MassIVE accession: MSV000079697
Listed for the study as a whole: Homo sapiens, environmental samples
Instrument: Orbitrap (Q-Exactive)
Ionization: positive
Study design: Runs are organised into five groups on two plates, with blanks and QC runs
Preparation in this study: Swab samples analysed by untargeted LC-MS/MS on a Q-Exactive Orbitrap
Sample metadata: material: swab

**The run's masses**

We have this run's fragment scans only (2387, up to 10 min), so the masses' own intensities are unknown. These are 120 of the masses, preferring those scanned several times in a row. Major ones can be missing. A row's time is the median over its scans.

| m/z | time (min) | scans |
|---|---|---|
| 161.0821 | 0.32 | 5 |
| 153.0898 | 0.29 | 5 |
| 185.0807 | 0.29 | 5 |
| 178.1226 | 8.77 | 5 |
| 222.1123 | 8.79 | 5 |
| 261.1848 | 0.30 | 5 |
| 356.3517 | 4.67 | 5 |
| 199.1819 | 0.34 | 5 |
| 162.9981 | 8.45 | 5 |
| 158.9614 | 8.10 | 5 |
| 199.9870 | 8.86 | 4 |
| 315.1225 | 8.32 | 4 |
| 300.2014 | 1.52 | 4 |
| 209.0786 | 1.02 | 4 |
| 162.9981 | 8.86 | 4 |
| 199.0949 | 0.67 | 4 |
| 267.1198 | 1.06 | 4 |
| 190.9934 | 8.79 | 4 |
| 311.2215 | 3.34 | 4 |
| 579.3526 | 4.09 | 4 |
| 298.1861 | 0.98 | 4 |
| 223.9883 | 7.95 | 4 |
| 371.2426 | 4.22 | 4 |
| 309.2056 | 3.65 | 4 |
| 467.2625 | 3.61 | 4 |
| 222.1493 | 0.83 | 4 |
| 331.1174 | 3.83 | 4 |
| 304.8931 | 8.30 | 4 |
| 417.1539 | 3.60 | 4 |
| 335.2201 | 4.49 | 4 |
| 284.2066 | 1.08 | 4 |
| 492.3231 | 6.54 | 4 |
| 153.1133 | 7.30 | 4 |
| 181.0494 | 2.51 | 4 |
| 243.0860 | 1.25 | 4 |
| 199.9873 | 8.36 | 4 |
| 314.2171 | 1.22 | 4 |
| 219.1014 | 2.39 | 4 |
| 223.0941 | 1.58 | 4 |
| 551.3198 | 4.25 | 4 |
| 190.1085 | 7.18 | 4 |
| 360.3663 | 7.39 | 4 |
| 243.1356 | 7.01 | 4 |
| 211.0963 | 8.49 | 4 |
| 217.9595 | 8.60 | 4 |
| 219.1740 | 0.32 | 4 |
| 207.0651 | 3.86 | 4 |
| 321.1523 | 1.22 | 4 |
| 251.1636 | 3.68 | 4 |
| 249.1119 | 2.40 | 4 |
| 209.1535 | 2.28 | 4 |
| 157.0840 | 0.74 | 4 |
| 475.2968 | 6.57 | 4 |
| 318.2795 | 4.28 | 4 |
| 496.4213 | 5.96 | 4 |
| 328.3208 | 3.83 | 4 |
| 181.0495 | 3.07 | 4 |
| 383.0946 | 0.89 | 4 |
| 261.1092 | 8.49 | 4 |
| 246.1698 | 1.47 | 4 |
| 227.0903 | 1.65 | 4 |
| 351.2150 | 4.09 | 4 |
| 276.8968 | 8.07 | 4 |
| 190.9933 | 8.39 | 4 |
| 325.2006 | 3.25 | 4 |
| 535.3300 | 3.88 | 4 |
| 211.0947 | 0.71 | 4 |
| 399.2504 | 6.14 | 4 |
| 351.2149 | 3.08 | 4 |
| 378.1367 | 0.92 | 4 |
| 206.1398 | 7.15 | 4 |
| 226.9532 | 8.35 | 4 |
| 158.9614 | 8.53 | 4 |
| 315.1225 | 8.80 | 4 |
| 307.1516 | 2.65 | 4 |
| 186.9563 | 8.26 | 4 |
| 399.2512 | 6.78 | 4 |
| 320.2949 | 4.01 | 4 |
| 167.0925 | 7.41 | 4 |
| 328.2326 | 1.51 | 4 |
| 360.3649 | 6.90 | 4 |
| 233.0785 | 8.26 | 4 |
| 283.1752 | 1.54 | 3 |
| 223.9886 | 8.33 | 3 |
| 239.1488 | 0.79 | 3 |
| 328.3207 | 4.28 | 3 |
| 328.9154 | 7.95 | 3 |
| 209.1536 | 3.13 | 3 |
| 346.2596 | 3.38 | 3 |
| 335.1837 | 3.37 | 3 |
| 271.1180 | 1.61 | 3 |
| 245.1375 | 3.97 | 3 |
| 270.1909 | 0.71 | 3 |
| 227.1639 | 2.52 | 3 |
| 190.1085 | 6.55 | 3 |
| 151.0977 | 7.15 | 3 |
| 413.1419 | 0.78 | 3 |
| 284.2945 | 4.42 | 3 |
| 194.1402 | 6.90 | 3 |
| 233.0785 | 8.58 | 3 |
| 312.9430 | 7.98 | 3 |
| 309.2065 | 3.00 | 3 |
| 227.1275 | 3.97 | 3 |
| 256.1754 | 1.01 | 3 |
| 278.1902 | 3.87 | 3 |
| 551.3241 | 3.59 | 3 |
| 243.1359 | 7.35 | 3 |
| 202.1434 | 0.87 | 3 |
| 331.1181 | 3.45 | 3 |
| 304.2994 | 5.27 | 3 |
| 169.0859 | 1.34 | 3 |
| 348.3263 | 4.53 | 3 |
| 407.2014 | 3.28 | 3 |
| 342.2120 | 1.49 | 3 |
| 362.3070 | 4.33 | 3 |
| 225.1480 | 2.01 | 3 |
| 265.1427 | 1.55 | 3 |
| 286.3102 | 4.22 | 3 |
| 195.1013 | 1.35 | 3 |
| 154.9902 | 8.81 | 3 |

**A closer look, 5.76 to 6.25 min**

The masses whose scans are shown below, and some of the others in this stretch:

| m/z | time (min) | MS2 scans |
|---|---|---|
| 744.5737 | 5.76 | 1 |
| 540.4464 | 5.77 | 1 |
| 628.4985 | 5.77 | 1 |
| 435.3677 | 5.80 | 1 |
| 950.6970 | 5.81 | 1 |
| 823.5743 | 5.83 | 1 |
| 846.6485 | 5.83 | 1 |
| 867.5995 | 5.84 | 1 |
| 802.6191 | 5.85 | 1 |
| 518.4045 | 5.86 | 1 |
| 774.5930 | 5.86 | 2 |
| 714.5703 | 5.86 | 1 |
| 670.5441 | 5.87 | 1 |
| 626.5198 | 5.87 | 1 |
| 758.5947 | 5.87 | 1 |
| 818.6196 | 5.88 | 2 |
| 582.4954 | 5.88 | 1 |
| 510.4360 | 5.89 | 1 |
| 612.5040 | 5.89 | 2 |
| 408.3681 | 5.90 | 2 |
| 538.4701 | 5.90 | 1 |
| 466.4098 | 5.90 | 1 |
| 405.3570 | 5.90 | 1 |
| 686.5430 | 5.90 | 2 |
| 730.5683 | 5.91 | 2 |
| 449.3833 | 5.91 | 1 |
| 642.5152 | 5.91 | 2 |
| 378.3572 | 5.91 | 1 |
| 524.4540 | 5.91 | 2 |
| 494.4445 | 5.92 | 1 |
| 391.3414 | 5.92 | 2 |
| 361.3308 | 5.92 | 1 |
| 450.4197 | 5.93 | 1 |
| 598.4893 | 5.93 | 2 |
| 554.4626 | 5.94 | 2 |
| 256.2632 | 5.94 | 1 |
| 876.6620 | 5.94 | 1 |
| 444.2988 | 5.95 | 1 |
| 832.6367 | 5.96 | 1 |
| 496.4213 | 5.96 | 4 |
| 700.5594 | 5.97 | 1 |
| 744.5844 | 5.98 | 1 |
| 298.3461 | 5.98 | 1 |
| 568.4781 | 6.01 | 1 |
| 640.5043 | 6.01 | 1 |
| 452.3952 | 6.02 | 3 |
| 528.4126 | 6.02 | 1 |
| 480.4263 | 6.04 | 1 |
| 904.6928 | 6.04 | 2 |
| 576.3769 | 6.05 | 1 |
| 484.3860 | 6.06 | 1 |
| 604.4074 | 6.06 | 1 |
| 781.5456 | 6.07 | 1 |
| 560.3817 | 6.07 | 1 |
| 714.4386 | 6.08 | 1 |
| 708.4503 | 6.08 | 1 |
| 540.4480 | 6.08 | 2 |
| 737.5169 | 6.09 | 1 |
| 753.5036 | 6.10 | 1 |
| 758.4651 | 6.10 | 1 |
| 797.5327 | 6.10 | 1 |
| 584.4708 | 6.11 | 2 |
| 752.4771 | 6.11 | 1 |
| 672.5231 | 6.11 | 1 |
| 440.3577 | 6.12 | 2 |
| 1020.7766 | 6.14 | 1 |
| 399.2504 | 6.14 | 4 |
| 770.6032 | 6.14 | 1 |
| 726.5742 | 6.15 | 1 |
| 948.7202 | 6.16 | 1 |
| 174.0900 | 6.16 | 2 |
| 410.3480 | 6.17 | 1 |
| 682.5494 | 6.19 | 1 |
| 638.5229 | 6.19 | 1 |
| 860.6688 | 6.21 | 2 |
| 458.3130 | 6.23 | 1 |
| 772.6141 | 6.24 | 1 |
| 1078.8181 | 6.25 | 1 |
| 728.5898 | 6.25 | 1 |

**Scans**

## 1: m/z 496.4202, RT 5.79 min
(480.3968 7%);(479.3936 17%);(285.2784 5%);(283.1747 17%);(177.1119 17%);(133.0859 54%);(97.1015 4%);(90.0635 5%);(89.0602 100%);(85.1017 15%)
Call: Likely formula C26H54O7 ([M+NH4]+, ion C26H58NO7+).
Annotated peaks:
- 85.1017 C6H13+
- 97.1015 C7H13+
- 283.1747 C12H27O7+
- 479.3936 C26H55O7+

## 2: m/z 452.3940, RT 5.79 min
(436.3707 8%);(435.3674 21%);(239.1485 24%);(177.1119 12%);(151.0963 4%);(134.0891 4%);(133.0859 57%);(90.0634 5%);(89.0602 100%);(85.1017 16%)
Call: Tentatively CCCCCCCCCCCCCCOCCOCCOCCOCCOCCO or a related isomer (C24H50O6, [M+NH4]+). Class: Organooxygen compounds.
Annotated peaks:
- 85.1017 C6H13+
- 151.0963 C6H15O4+
- 239.1485 C10H23O6+
- 435.3674 C24H51O6+

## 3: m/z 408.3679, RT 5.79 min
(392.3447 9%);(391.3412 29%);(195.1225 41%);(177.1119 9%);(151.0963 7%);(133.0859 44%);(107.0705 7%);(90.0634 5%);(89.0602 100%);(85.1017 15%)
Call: Tentatively 2-[2-[2-(2-tetradecoxyethoxy)ethoxy]ethoxy]ethanol, CCCCCCCCCCCCCCOCCOCCOCCOCCO or a related isomer (C22H46O5, [M+NH4]+). Class: Organooxygen compounds.
Annotated peaks:
- 85.1017 C6H13+
- 107.0705 C4H11O3+
- 151.0963 C6H15O4+
- 195.1225 C8H19O5+
- 391.3412 C22H47O5+

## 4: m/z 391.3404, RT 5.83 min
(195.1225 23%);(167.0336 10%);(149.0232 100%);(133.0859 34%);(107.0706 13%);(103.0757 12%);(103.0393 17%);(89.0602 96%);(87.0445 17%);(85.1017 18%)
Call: Elutes with scan 3, and the two masses fit one molecule, C22H46O5, as [M+NH4]+ there and [M+H]+ here. So this ion is probably C22H47O5+.
Annotated peaks:
- 85.1017 C6H13+
- 87.0445 C4H7O2+
- 103.0393 C4H7O3+
- 103.0757 C5H11O2+
- 107.0706 C4H11O3+
- 195.1225 C8H19O5+

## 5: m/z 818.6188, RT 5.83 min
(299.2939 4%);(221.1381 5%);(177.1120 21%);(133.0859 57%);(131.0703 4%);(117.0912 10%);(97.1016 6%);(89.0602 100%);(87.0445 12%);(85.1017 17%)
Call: Tentatively CCCCCCCCCCCCCCCOCCOCCOCCOCCOCCOCCOCCOCCOCCOCCOCCOCCOCCO or a related isomer (C41H84O14, [M+NH4]+).
Annotated peaks:
- 85.1017 C6H13+
- 87.0445 C4H7O2+
- 89.0602 C4H9O2+
- 97.1016 C7H13+
- 117.0912 C6H13O2+
- 131.0703 C6H11O3+
- 133.0859 C6H13O3+
- 177.1120 C8H17O4+
- 221.1381 C10H21O5+
- 299.2939 C19H39O2+

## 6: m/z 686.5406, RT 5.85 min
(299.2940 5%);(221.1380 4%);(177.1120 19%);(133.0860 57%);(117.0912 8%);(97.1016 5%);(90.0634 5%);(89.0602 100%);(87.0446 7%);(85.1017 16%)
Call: Tentatively CCCCCCCCCCCCCCCOCCOCCOCCOCCOCCOCCOCCOCCOCCOCCO or a related isomer (C35H72O11, [M+NH4]+). Class: Organooxygen compounds.
Structure candidates for C35H72O11 [M+NH4]+, most likely first:
- CCCCCCCCCCCCCCCOCCOCCOCCOCCOCCOCCOCCOCCOCCOCCO: 40%
- something else: 60%
Annotated peaks:
- 85.1017 C6H13+
- 87.0446 C4H7O2+
- 89.0602 C4H9O2+
- 97.1016 C7H13+
- 117.0912 C6H13O2+
- 133.0860 C6H13O3+
- 177.1120 C8H17O4+
- 221.1380 C10H21O5+
- 299.2940 C19H39O2+

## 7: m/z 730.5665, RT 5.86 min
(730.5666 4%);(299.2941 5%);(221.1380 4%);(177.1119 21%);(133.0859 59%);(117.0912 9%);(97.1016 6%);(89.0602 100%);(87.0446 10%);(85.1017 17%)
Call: Tentatively CCCCCCCCCCCCCCCOCCOCCOCCOCCOCCOCCOCCOCCOCCOCCOCCO or a related isomer (C37H76O12, [M+NH4]+). Class: Organooxygen compounds.
Structure candidates for C37H76O12 [M+NH4]+, most likely first:
- CCCCCCCCCCCCCCCOCCOCCOCCOCCOCCOCCOCCOCCOCCOCCOCCO: 41%
- something else: 59%
Annotated peaks:
- 85.1017 C6H13+
- 87.0446 C4H7O2+
- 89.0602 C4H9O2+
- 97.1016 C7H13+
- 117.0912 C6H13O2+
- 133.0859 C6H13O3+
- 177.1119 C8H17O4+
- 221.1380 C10H21O5+
- 299.2941 C19H39O2+
- 730.5666 C37H80NO12+ (precursor)

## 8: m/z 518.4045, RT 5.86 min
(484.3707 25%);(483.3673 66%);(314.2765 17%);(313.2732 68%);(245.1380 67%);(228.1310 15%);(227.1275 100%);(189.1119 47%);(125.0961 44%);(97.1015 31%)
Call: Tentative composition C28H56NO7+.
Annotated peaks:
- 97.1015 C7H13+
- 125.0961 C8H13O+
- 189.1119 C9H17O4+
- 227.1275 C12H19O4+
- 245.1380 C12H21O5+
- 313.2732 C19H37O3+
- 483.3673 C28H51O6+

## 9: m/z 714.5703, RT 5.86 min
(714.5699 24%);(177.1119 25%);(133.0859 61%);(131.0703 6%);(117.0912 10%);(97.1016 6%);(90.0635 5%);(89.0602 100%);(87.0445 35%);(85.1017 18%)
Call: Tentatively CCCCCCCCCCCCCCCCCOCCOCCOCCOCCOCCOCCOCCOCCOCCOCCO or a related isomer (C37H76O11, [M+NH4]+). Class: Organooxygen compounds.
Structure candidates for C37H76O11 [M+NH4]+, most likely first:
- CCCCCCCCCCCCCCCCCOCCOCCOCCOCCOCCOCCOCCOCCOCCOCCO: 38%
- CCCCCCCCCCCCCCCOCCOCCOCCOCCOCCOCCOCCOCCOCCOCCOCC: 7%
- something else: 55%
Annotated peaks:
- 85.1017 C6H13+
- 87.0445 C4H7O2+
- 97.1016 C7H13+
- 117.0912 C6H13O2+
- 131.0703 C6H11O3+
- 714.5699 C37H80NO11+ (precursor)

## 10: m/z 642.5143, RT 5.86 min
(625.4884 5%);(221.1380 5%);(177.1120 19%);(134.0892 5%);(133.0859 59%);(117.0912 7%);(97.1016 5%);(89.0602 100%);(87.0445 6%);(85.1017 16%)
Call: Tentatively CCCCCCCCCCCCCCCOCCOCCOCCOCCOCCOCCOCCOCCOCCO or a related isomer (C33H68O10, [M+NH4]+). Class: Organooxygen compounds.
Annotated peaks:
- 85.1017 C6H13+
- 87.0445 C4H7O2+
- 89.0602 C4H9O2+
- 97.1016 C7H13+
- 117.0912 C6H13O2+
- 133.0859 C6H13O3+
- 177.1120 C8H17O4+
- 221.1380 C10H21O5+
- 625.4884 C33H69O10+

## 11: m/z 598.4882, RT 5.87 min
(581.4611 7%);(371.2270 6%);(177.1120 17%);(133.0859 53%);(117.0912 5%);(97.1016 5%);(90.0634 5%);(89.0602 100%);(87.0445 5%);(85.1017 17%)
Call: Tentatively CCCCCCCCCCCCCCCOCCOCCOCCOCCOCCOCCOCCOCCO or a related isomer (C31H64O9, [M+NH4]+). Class: Organooxygen compounds.
Annotated peaks:
- 85.1017 C6H13+
- 87.0445 C4H7O2+
- 97.1016 C7H13+
- 117.0912 C6H13O2+
- 371.2270 C16H35O9+
- 581.4611 C31H65O9+

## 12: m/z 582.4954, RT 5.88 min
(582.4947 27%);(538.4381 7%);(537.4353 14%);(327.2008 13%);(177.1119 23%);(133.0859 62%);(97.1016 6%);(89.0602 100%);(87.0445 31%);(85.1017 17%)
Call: Likely formula C31H64O8 ([M+NH4]+, ion C31H68NO8+).
Structure candidates for C31H64O8 [M+NH4]+, most likely first:
- CCCCCCCCCCCCCCCCCOCCOCCOCCOCCOCCOCCOCCO: 46%
- something else: 54%
Annotated peaks:
- 85.1017 C6H13+
- 87.0445 C4H7O2+
- 97.1016 C7H13+
- 327.2008 C14H31O8+
- 537.4353 C29H61O8+
- 582.4947 C31H68NO8+ (precursor)

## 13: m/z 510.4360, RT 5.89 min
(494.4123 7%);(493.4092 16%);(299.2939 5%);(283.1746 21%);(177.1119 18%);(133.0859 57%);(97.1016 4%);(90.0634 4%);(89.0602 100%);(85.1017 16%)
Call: Tentatively CCCCCCCCCCCCCCCOCCOCCOCCOCCOCCOCCO or a related isomer (C27H56O7, [M+NH4]+). Class: Organooxygen compounds.
Annotated peaks:
- 85.1017 C6H13+
- 97.1016 C7H13+
- 283.1746 C12H27O7+
- 493.4092 C27H57O7+

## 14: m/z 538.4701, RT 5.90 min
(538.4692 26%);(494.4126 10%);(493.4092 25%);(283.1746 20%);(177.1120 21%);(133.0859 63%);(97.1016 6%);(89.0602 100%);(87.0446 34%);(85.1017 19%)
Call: Tentative composition C29H64NO7+. This scan alone may not settle the call.
Annotated peaks:
- 85.1017 C6H13+
- 87.0446 C4H7O2+
- 97.1016 C7H13+
- 283.1746 C12H27O7+
- 493.4092 C27H57O7+
- 538.4692 C29H64NO7+ (precursor)

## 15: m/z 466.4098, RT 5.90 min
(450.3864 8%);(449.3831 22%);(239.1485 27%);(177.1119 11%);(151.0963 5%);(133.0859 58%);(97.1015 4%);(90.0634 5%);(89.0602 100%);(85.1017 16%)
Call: Tentatively CCCCCCCCCCCCCCCOCCOCCOCCOCCOCCO or a related isomer (C25H52O6, [M+NH4]+). Class: Organooxygen compounds.
Annotated peaks:
- 85.1017 C6H13+
- 97.1015 C7H13+
- 151.0963 C6H15O4+
- 239.1485 C10H23O6+
- 449.3831 C25H53O6+

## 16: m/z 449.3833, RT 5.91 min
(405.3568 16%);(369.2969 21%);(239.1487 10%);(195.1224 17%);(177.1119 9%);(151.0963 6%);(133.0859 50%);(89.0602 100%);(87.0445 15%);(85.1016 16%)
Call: Elutes with scan 15, and the two masses fit one molecule, C25H52O6, as [M+NH4]+ there and [M+H]+ here. Tentatively CCCCCCCCCCCCCCCOCCOCCOCCOCCOCCO or a related isomer (C25H52O6, [M+H]+). Class: Organooxygen compounds.
Annotated peaks:
- 85.1016 C6H13+
- 87.0445 C4H7O2+
- 151.0963 C6H15O4+
- 195.1224 C8H19O5+
- 239.1487 C10H23O6+
- 405.3568 C23H49O5+

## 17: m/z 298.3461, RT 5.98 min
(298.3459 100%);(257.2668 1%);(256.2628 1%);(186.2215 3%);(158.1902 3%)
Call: The ion is C20H44N+. Class: Organonitrogen compounds.
Annotated peaks:
- 158.1902 C10H24N+
- 186.2215 C12H28N+
- 298.3459 C20H44N+ (precursor)

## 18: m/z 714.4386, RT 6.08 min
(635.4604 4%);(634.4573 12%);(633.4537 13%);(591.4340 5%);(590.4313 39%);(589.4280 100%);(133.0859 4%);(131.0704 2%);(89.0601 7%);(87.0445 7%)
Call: Fragments with one fitting formula: 89.0601 C4H9O2+, 87.0445 C4H7O2+.

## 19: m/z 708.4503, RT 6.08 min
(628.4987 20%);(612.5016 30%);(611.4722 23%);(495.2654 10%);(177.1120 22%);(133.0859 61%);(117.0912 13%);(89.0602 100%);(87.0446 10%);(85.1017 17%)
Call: Fragments with one fitting formula: 133.0859 C6H13O3+, 117.0912 C6H13O2+, 89.0602 C4H9O2+, 87.0446 C4H7O2+, 85.1017 C6H13+. Commonly read as 133.0859 (polyethylene glycol unit), 89.0602 (polyethylene glycol unit), though other structures fit.

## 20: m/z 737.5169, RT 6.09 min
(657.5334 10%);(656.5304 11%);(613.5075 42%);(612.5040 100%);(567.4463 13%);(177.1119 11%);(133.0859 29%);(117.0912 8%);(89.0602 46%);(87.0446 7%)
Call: Fragments with one fitting formula: 133.0859 C6H13O3+, 117.0912 C6H13O2+, 89.0602 C4H9O2+, 87.0446 C4H7O2+. Commonly read as 133.0859 (polyethylene glycol unit), 89.0602 (polyethylene glycol unit), though other structures fit.

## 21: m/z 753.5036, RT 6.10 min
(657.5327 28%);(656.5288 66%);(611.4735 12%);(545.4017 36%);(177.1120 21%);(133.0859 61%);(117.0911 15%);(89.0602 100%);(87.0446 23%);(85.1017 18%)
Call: Fragments with one fitting formula: 133.0859 C6H13O3+, 117.0911 C6H13O2+, 89.0602 C4H9O2+, 87.0446 C4H7O2+, 85.1017 C6H13+. Commonly read as 133.0859 (polyethylene glycol unit), 89.0602 (polyethylene glycol unit), though other structures fit.

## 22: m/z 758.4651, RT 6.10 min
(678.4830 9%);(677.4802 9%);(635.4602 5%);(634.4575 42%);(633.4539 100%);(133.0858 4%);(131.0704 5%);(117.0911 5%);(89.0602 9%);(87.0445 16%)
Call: Fragments with one fitting formula: 117.0911 C6H13O2+, 89.0602 C4H9O2+, 87.0445 C4H7O2+.

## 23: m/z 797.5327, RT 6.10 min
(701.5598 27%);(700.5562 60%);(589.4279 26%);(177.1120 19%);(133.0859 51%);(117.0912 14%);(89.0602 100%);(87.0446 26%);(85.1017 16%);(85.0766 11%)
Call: Fragments with one fitting formula: 133.0859 C6H13O3+, 117.0912 C6H13O2+, 89.0602 C4H9O2+, 87.0446 C4H7O2+, 85.1017 C6H13+, 85.0766 C4H9N2+. Commonly read as 133.0859 (polyethylene glycol unit), 89.0602 (polyethylene glycol unit), though other structures fit.

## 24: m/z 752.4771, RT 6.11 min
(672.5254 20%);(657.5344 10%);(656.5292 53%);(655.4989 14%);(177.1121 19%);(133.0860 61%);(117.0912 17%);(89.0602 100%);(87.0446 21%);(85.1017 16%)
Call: Tentatively CCCCCCCCCCCCCCOCCOCCOCCOCCOCCOCCOCCOCCOCCOCCOS(=O)(=O)O or a related isomer (C34H70O14S, [M+NH4]+).
Annotated peaks:
- 85.1017 C6H13+
- 87.0446 C4H7O2+
- 89.0602 C4H9O2+
- 117.0912 C6H13O2+
- 133.0860 C6H13O3+
- 177.1121 C8H17O4+
- 655.4989 C34H71O11+

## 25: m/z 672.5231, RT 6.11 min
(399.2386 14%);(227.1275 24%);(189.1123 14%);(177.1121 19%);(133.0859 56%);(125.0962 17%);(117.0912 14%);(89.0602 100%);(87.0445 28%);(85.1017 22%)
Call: Tentatively CCCCCCCCCCCCCCOCCOCCOCCOCCOCCOCCOCCOCCOCCOCCO or a related isomer (C34H70O11, [M+NH4]+). Class: Organooxygen compounds. This scan alone may not settle the call.
Structure candidates for C34H70O11 [M+NH4]+, most likely first:
- CCCCCCCCCCCCCCOCCOCCOCCOCCOCCOCCOCCOCCOCCOCCO: 31%
- something else: 69%
Annotated peaks:
- 85.1017 C6H13+
- 87.0445 C4H7O2+
- 89.0602 C4H9O2+
- 117.0912 C6H13O2+
- 125.0962 C8H13O+
- 133.0859 C6H13O3+
- 177.1121 C8H17O4+
- 189.1123 C9H17O4+
- 227.1275 C12H19O4+

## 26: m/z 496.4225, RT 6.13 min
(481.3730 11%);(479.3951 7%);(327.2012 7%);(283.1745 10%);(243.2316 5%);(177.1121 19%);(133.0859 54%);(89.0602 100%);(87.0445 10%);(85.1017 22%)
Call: Tentatively 3,6,9,12,15,18-Hexaoxadotriacontan-1-ol, CCCCCCCCCCCCCCOCCOCCOCCOCCOCCOCCO or a related isomer (C26H54O7, [M+NH4]+). Class: Organooxygen compounds.
Annotated peaks:
- 85.1017 C6H13+
- 87.0445 C4H7O2+
- 243.2316 C15H31O2+
- 283.1745 C12H27O7+
- 479.3951 C26H55O7+

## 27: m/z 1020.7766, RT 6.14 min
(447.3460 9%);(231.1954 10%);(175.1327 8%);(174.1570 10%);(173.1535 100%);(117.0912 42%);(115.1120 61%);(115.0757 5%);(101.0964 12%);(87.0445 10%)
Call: Tentative composition C52H110NO17+.
Structure candidates for C52H106O17 [M+NH4]+, most likely first:
- CCCCOCC(C)OCC(C)OCC(C)OCC(C)OCC(C)OCC(C)OCC(C)OCC(C)OCC(C)OCC(C)OCC(C)OCC(C)OCC(C)OCC(C)OCC(C)OCC(C)O: 48%
- something else: 52%
Annotated peaks:
- 87.0445 C4H7O2+
- 101.0964 C6H13O+
- 115.0757 C6H11O2+
- 115.1120 C7H15O+
- 117.0912 C6H13O2+
- 173.1535 C10H21O2+
- 175.1327 C9H19O3+
- 231.1954 C13H27O3+
- 447.3460 C28H47O4+

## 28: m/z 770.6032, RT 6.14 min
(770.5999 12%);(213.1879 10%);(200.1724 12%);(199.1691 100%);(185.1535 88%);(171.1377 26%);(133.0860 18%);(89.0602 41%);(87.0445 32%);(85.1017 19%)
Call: Tentative composition C42H86NNaO7P+. The call may need more than this one scan.
Annotated peaks:
- 85.1017 C6H13+
- 87.0445 C4H7O2+
- 171.1377 C10H19O2+
- 185.1535 C11H21O2+
- 199.1691 C12H23O2+
- 770.5999 C42H86NNaO7P+ (precursor)

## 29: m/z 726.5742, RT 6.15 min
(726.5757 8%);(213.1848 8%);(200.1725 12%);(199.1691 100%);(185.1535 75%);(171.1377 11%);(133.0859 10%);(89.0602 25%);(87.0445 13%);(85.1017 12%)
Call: Tentatively CCCCCCCCCCOCCOCCOCCOCCOCCOCCOCCOCCOCCOC(=O)CCCCCCCCC or a related isomer (C38H76O11, [M+NH4]+).
Annotated peaks:
- 85.1017 C6H13+
- 87.0445 C4H7O2+
- 171.1377 C10H19O2+
- 185.1535 C11H21O2+
- 199.1691 C12H23O2+
- 213.1848 C13H25O2+
- 726.5757 C38H80NO11+ (precursor)

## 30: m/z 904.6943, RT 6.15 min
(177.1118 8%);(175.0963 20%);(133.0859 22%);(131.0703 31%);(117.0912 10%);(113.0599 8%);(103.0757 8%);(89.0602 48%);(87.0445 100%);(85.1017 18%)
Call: Tentative composition C46H98NO15+. This scan alone may not settle the call.
Structure candidates for C46H94O15 [M+NH4]+, most likely first:
- CCCCCCCCCCCCCCCCCCOCCOCCOCCOCCOCCOCCOCCOCCOCCOCCOCCOCCOCCOCCO: 26%
- something else: 74%
Annotated peaks:
- 85.1017 C6H13+
- 87.0445 C4H7O2+
- 89.0602 C4H9O2+
- 103.0757 C5H11O2+
- 113.0599 C6H9O2+
- 117.0912 C6H13O2+
- 131.0703 C6H11O3+
- 133.0859 C6H13O3+
- 175.0963 C8H15O4+
- 177.1118 C8H17O4+

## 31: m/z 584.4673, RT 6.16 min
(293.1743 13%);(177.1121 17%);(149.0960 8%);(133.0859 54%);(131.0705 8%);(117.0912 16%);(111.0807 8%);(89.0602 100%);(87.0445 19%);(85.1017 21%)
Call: Fragments with one fitting formula: 149.0960 C10H13O+, 133.0859 C6H13O3+, 131.0705 C6H11O3+, 117.0912 C6H13O2+, 111.0807 C7H11O+, 89.0602 C4H9O2+, 87.0445 C4H7O2+, 85.1017 C6H13+. Commonly read as 133.0859 (polyethylene glycol unit), 89.0602 (polyethylene glycol unit), though other structures fit.

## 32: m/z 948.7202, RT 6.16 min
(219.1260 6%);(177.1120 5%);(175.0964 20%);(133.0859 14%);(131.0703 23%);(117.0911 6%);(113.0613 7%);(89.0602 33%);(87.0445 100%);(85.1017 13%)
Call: Fragments with one fitting formula: 133.0859 C6H13O3+, 131.0703 C6H11O3+, 117.0911 C6H13O2+, 89.0602 C4H9O2+, 87.0445 C4H7O2+, 85.1017 C6H13+. Commonly read as 89.0602 (polyethylene glycol unit), though other structures fit.

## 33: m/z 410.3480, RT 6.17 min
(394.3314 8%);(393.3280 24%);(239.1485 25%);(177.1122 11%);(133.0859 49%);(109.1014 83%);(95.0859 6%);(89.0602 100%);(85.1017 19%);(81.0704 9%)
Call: Tentatively 2-[2-[2-[2-(2-undecoxyethoxy)ethoxy]ethoxy]ethoxy]ethanol, CCCCCCCCCCCOCCOCCOCCOCCOCCO or a related isomer (C21H44O6, [M+NH4]+). Class: Organooxygen compounds.
Annotated peaks:
- 81.0704 C6H9+
- 85.1017 C6H13+
- 95.0859 C7H11+
- 109.1014 C8H13+
- 239.1485 C10H23O6+

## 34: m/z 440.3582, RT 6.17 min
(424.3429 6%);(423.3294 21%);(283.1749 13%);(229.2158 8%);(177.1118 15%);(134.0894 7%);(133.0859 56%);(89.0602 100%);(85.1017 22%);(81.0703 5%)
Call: Tentatively CCCCCCCCCCOCCOCCOCCOCCOCCOCCO or a related isomer (C22H46O7, [M+NH4]+). Class: Organooxygen compounds.
Structure candidates for C22H46O7 [M+NH4]+, most likely first:
- CCCCCCCCCCOCCOCCOCCOCCOCCOCCO: 28%
- CC(C)CCCCCCCOCCOCCOCCOCCOCCOCCO: 6%
- something else: 66%
Annotated peaks:
- 81.0703 C6H9+
- 85.1017 C6H13+
- 89.0602 C4H9O2+
- 133.0859 C6H13O3+
- 177.1118 C8H17O4+
- 229.2158 C14H29O2+
- 283.1749 C12H27O7+

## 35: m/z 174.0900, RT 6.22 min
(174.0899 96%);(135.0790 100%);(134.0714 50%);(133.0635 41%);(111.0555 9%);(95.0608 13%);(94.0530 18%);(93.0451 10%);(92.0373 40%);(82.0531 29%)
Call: Fragments with one fitting formula: 134.0714 C7H8N3+, 95.0608 C5H7N2+.

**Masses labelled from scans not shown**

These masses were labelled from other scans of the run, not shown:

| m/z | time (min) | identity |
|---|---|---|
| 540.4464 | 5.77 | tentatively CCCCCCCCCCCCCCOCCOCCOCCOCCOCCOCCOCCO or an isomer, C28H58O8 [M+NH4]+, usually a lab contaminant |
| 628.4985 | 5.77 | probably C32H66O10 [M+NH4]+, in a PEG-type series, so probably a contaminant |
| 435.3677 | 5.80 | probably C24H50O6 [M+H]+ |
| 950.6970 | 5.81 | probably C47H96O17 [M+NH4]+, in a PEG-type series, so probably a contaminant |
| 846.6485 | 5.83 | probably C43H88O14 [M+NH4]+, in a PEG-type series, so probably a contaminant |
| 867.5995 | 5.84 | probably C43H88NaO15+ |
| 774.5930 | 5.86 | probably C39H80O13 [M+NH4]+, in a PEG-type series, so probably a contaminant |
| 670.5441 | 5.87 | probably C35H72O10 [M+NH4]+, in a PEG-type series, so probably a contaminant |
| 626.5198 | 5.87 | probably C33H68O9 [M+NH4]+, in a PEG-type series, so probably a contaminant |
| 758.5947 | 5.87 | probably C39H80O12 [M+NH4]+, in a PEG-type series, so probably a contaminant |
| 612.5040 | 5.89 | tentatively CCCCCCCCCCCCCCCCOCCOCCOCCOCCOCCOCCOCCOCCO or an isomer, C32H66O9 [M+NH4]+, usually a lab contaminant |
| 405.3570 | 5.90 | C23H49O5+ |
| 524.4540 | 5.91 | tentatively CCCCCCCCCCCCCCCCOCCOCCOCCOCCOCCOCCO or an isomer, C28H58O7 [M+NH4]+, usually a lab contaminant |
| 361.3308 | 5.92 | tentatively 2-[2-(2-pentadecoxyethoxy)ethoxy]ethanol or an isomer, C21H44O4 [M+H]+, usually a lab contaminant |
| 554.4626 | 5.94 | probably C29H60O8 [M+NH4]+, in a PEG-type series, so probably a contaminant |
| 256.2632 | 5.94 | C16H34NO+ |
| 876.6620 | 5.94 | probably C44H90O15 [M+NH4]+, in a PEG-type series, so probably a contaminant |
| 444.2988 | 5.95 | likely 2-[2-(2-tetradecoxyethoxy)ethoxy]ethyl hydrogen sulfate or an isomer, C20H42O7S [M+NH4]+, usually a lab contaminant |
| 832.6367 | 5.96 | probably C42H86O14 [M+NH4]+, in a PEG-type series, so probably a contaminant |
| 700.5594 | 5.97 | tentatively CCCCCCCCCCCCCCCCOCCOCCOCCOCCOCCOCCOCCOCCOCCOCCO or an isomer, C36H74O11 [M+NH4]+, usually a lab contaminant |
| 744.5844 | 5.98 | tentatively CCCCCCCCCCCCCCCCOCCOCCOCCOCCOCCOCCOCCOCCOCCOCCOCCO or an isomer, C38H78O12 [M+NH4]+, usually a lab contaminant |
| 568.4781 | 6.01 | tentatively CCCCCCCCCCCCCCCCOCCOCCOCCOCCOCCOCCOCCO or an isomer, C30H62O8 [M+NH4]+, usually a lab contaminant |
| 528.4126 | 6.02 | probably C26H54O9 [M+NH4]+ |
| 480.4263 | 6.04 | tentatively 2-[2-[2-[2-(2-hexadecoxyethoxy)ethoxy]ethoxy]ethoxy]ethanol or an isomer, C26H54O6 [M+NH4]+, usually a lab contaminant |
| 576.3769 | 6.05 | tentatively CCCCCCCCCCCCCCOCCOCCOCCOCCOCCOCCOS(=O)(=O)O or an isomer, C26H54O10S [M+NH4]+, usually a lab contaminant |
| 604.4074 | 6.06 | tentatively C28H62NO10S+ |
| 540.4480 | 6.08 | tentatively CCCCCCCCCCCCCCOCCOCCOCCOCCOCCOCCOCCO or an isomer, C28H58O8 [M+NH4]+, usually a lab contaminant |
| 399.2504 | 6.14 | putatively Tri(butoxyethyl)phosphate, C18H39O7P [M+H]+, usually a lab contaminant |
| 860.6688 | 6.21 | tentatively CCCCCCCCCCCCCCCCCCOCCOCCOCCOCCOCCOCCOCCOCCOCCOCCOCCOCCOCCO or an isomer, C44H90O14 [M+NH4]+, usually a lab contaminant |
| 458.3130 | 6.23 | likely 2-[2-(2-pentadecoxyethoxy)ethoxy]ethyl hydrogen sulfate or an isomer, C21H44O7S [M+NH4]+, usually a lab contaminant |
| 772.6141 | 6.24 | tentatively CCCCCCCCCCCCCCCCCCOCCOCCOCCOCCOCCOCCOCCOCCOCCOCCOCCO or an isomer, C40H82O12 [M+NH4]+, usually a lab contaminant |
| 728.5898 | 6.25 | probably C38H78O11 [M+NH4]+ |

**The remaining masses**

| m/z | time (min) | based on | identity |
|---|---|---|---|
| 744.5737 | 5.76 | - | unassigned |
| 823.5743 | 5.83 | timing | probably [M+Na]+ of the molecule that gives 818.6196 (C41H84O14), usually a lab contaminant |
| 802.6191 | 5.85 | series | probably a PEG-type polymer or detergent, one of a series with steps of C2H4O |
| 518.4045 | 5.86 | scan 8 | tentatively C28H56NO7+ |
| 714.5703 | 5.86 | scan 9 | tentatively CCCCCCCCCCCCCCCCCOCCOCCOCCOCCOCCOCCOCCOCCOCCOCCO or an isomer, C37H76O11 [M+NH4]+, usually a lab contaminant |
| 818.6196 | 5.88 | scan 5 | tentatively CCCCCCCCCCCCCCCOCCOCCOCCOCCOCCOCCOCCOCCOCCOCCOCCOCCOCCO or an isomer, C41H84O14 [M+NH4]+, usually a lab contaminant |
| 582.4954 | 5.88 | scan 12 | probably C31H64O8 [M+NH4]+, in a PEG-type series, so probably a contaminant |
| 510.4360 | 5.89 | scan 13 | tentatively CCCCCCCCCCCCCCCOCCOCCOCCOCCOCCOCCO or an isomer, C27H56O7 [M+NH4]+, usually a lab contaminant |
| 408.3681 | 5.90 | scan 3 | tentatively 2-[2-[2-(2-tetradecoxyethoxy)ethoxy]ethoxy]ethanol or an isomer, C22H46O5 [M+NH4]+, usually a lab contaminant |
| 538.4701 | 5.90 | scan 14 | tentatively C29H64NO7+, in a PEG-type series, so probably a contaminant |
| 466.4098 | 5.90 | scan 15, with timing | probably [M+NH4]+ of the molecule that gives 449.3833 (tentatively CCCCCCCCCCCCCCCOCCOCCOCCOCCOCCO or an isomer), usually a lab contaminant |
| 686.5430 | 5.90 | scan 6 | tentatively CCCCCCCCCCCCCCCOCCOCCOCCOCCOCCOCCOCCOCCOCCOCCO or an isomer, C35H72O11 [M+NH4]+, usually a lab contaminant |
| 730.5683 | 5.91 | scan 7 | tentatively CCCCCCCCCCCCCCCOCCOCCOCCOCCOCCOCCOCCOCCOCCOCCOCCO or an isomer, C37H76O12 [M+NH4]+, usually a lab contaminant |
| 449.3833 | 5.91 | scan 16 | tentatively CCCCCCCCCCCCCCCOCCOCCOCCOCCOCCO or an isomer, C25H52O6 [M+H]+, usually a lab contaminant |
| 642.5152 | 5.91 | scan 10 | tentatively CCCCCCCCCCCCCCCOCCOCCOCCOCCOCCOCCOCCOCCOCCO or an isomer, C33H68O10 [M+NH4]+, usually a lab contaminant |
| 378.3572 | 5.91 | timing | probably [M+NH4]+ of the molecule that gives 361.3308 (tentatively 2-[2-(2-pentadecoxyethoxy)ethoxy]ethanol or an isomer), usually a lab contaminant |
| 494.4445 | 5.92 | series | probably a PEG-type polymer or detergent, one of a series with steps of C2H4O |
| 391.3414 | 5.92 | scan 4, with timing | probably [M+H]+ of the molecule that gives 408.3681 (C22H46O5), usually a lab contaminant |
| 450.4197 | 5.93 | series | probably a PEG-type polymer or detergent, one of a series with steps of C2H4O |
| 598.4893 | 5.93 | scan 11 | tentatively CCCCCCCCCCCCCCCOCCOCCOCCOCCOCCOCCOCCOCCO or an isomer, C31H64O9 [M+NH4]+, usually a lab contaminant |
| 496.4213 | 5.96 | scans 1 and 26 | tentatively 3,6,9,12,15,18-Hexaoxadotriacontan-1-ol or an isomer, C26H54O7 [M+NH4]+, usually a lab contaminant |
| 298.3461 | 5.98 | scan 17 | C20H44N+ |
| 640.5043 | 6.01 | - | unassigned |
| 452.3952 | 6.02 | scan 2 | tentatively CCCCCCCCCCCCCCOCCOCCOCCOCCOCCO or an isomer, C24H50O6 [M+NH4]+, usually a lab contaminant |
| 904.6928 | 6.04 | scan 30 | tentatively C46H98NO15+ |
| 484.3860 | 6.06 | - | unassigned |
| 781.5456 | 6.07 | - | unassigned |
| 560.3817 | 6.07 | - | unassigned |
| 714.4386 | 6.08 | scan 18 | unassigned |
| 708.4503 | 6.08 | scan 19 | unassigned |
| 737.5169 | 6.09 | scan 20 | unassigned |
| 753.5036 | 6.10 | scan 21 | unassigned |
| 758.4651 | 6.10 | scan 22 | unassigned |
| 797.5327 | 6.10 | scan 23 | unassigned |
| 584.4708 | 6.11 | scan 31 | unassigned |
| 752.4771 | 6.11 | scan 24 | tentatively CCCCCCCCCCCCCCOCCOCCOCCOCCOCCOCCOCCOCCOCCOCCOS(=O)(=O)O or an isomer, C34H70O14S [M+NH4]+, usually a lab contaminant |
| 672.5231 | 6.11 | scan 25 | tentatively CCCCCCCCCCCCCCOCCOCCOCCOCCOCCOCCOCCOCCOCCOCCO or an isomer, C34H70O11 [M+NH4]+, usually a lab contaminant |
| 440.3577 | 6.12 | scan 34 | tentatively CCCCCCCCCCOCCOCCOCCOCCOCCOCCO or an isomer, C22H46O7 [M+NH4]+, usually a lab contaminant |
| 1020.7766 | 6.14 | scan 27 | tentatively C52H110NO17+ |
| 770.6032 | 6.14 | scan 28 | tentatively C42H86NNaO7P+ |
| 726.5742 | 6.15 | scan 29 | tentatively CCCCCCCCCCOCCOCCOCCOCCOCCOCCOCCOCCOCCOC(=O)CCCCCCCCC or an isomer, C38H76O11 [M+NH4]+, usually a lab contaminant |
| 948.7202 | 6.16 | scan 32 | unassigned |
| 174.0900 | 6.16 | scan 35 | unassigned |
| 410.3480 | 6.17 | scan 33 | tentatively 2-[2-[2-[2-(2-undecoxyethoxy)ethoxy]ethoxy]ethoxy]ethanol or an isomer, C21H44O6 [M+NH4]+, usually a lab contaminant |
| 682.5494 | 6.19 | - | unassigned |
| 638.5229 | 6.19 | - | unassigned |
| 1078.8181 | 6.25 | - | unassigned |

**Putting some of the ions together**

- At 5.88 min, 2 masses probably come from one molecule, tentatively CCCCCCCCCCCCCCCOCCOCCOCCOCCOCCOCCOCCOCCOCCOCCOCCOCCOCCO or an isomer (C41H84O14), usually a lab contaminant: 818.6196 [M+NH4]+ and 823.5743 [M+Na]+.
- At 5.90 min, 2 masses probably come from one molecule, tentatively 2-[2-[2-(2-tetradecoxyethoxy)ethoxy]ethoxy]ethanol or an isomer (C22H46O5), usually a lab contaminant: 408.3681 [M+NH4]+ and 391.3414 [M+H]+.
- At 5.91 min, 2 masses probably come from one molecule, tentatively CCCCCCCCCCCCCCCOCCOCCOCCOCCOCCO or an isomer (C25H52O6), usually a lab contaminant: 449.3833 [M+H]+ and 466.4098 [M+NH4]+.
- At 5.92 min, 2 masses probably come from one molecule, tentatively 2-[2-(2-pentadecoxyethoxy)ethoxy]ethanol or an isomer (C21H44O4), usually a lab contaminant: 361.3308 [M+H]+ and 378.3572 [M+NH4]+.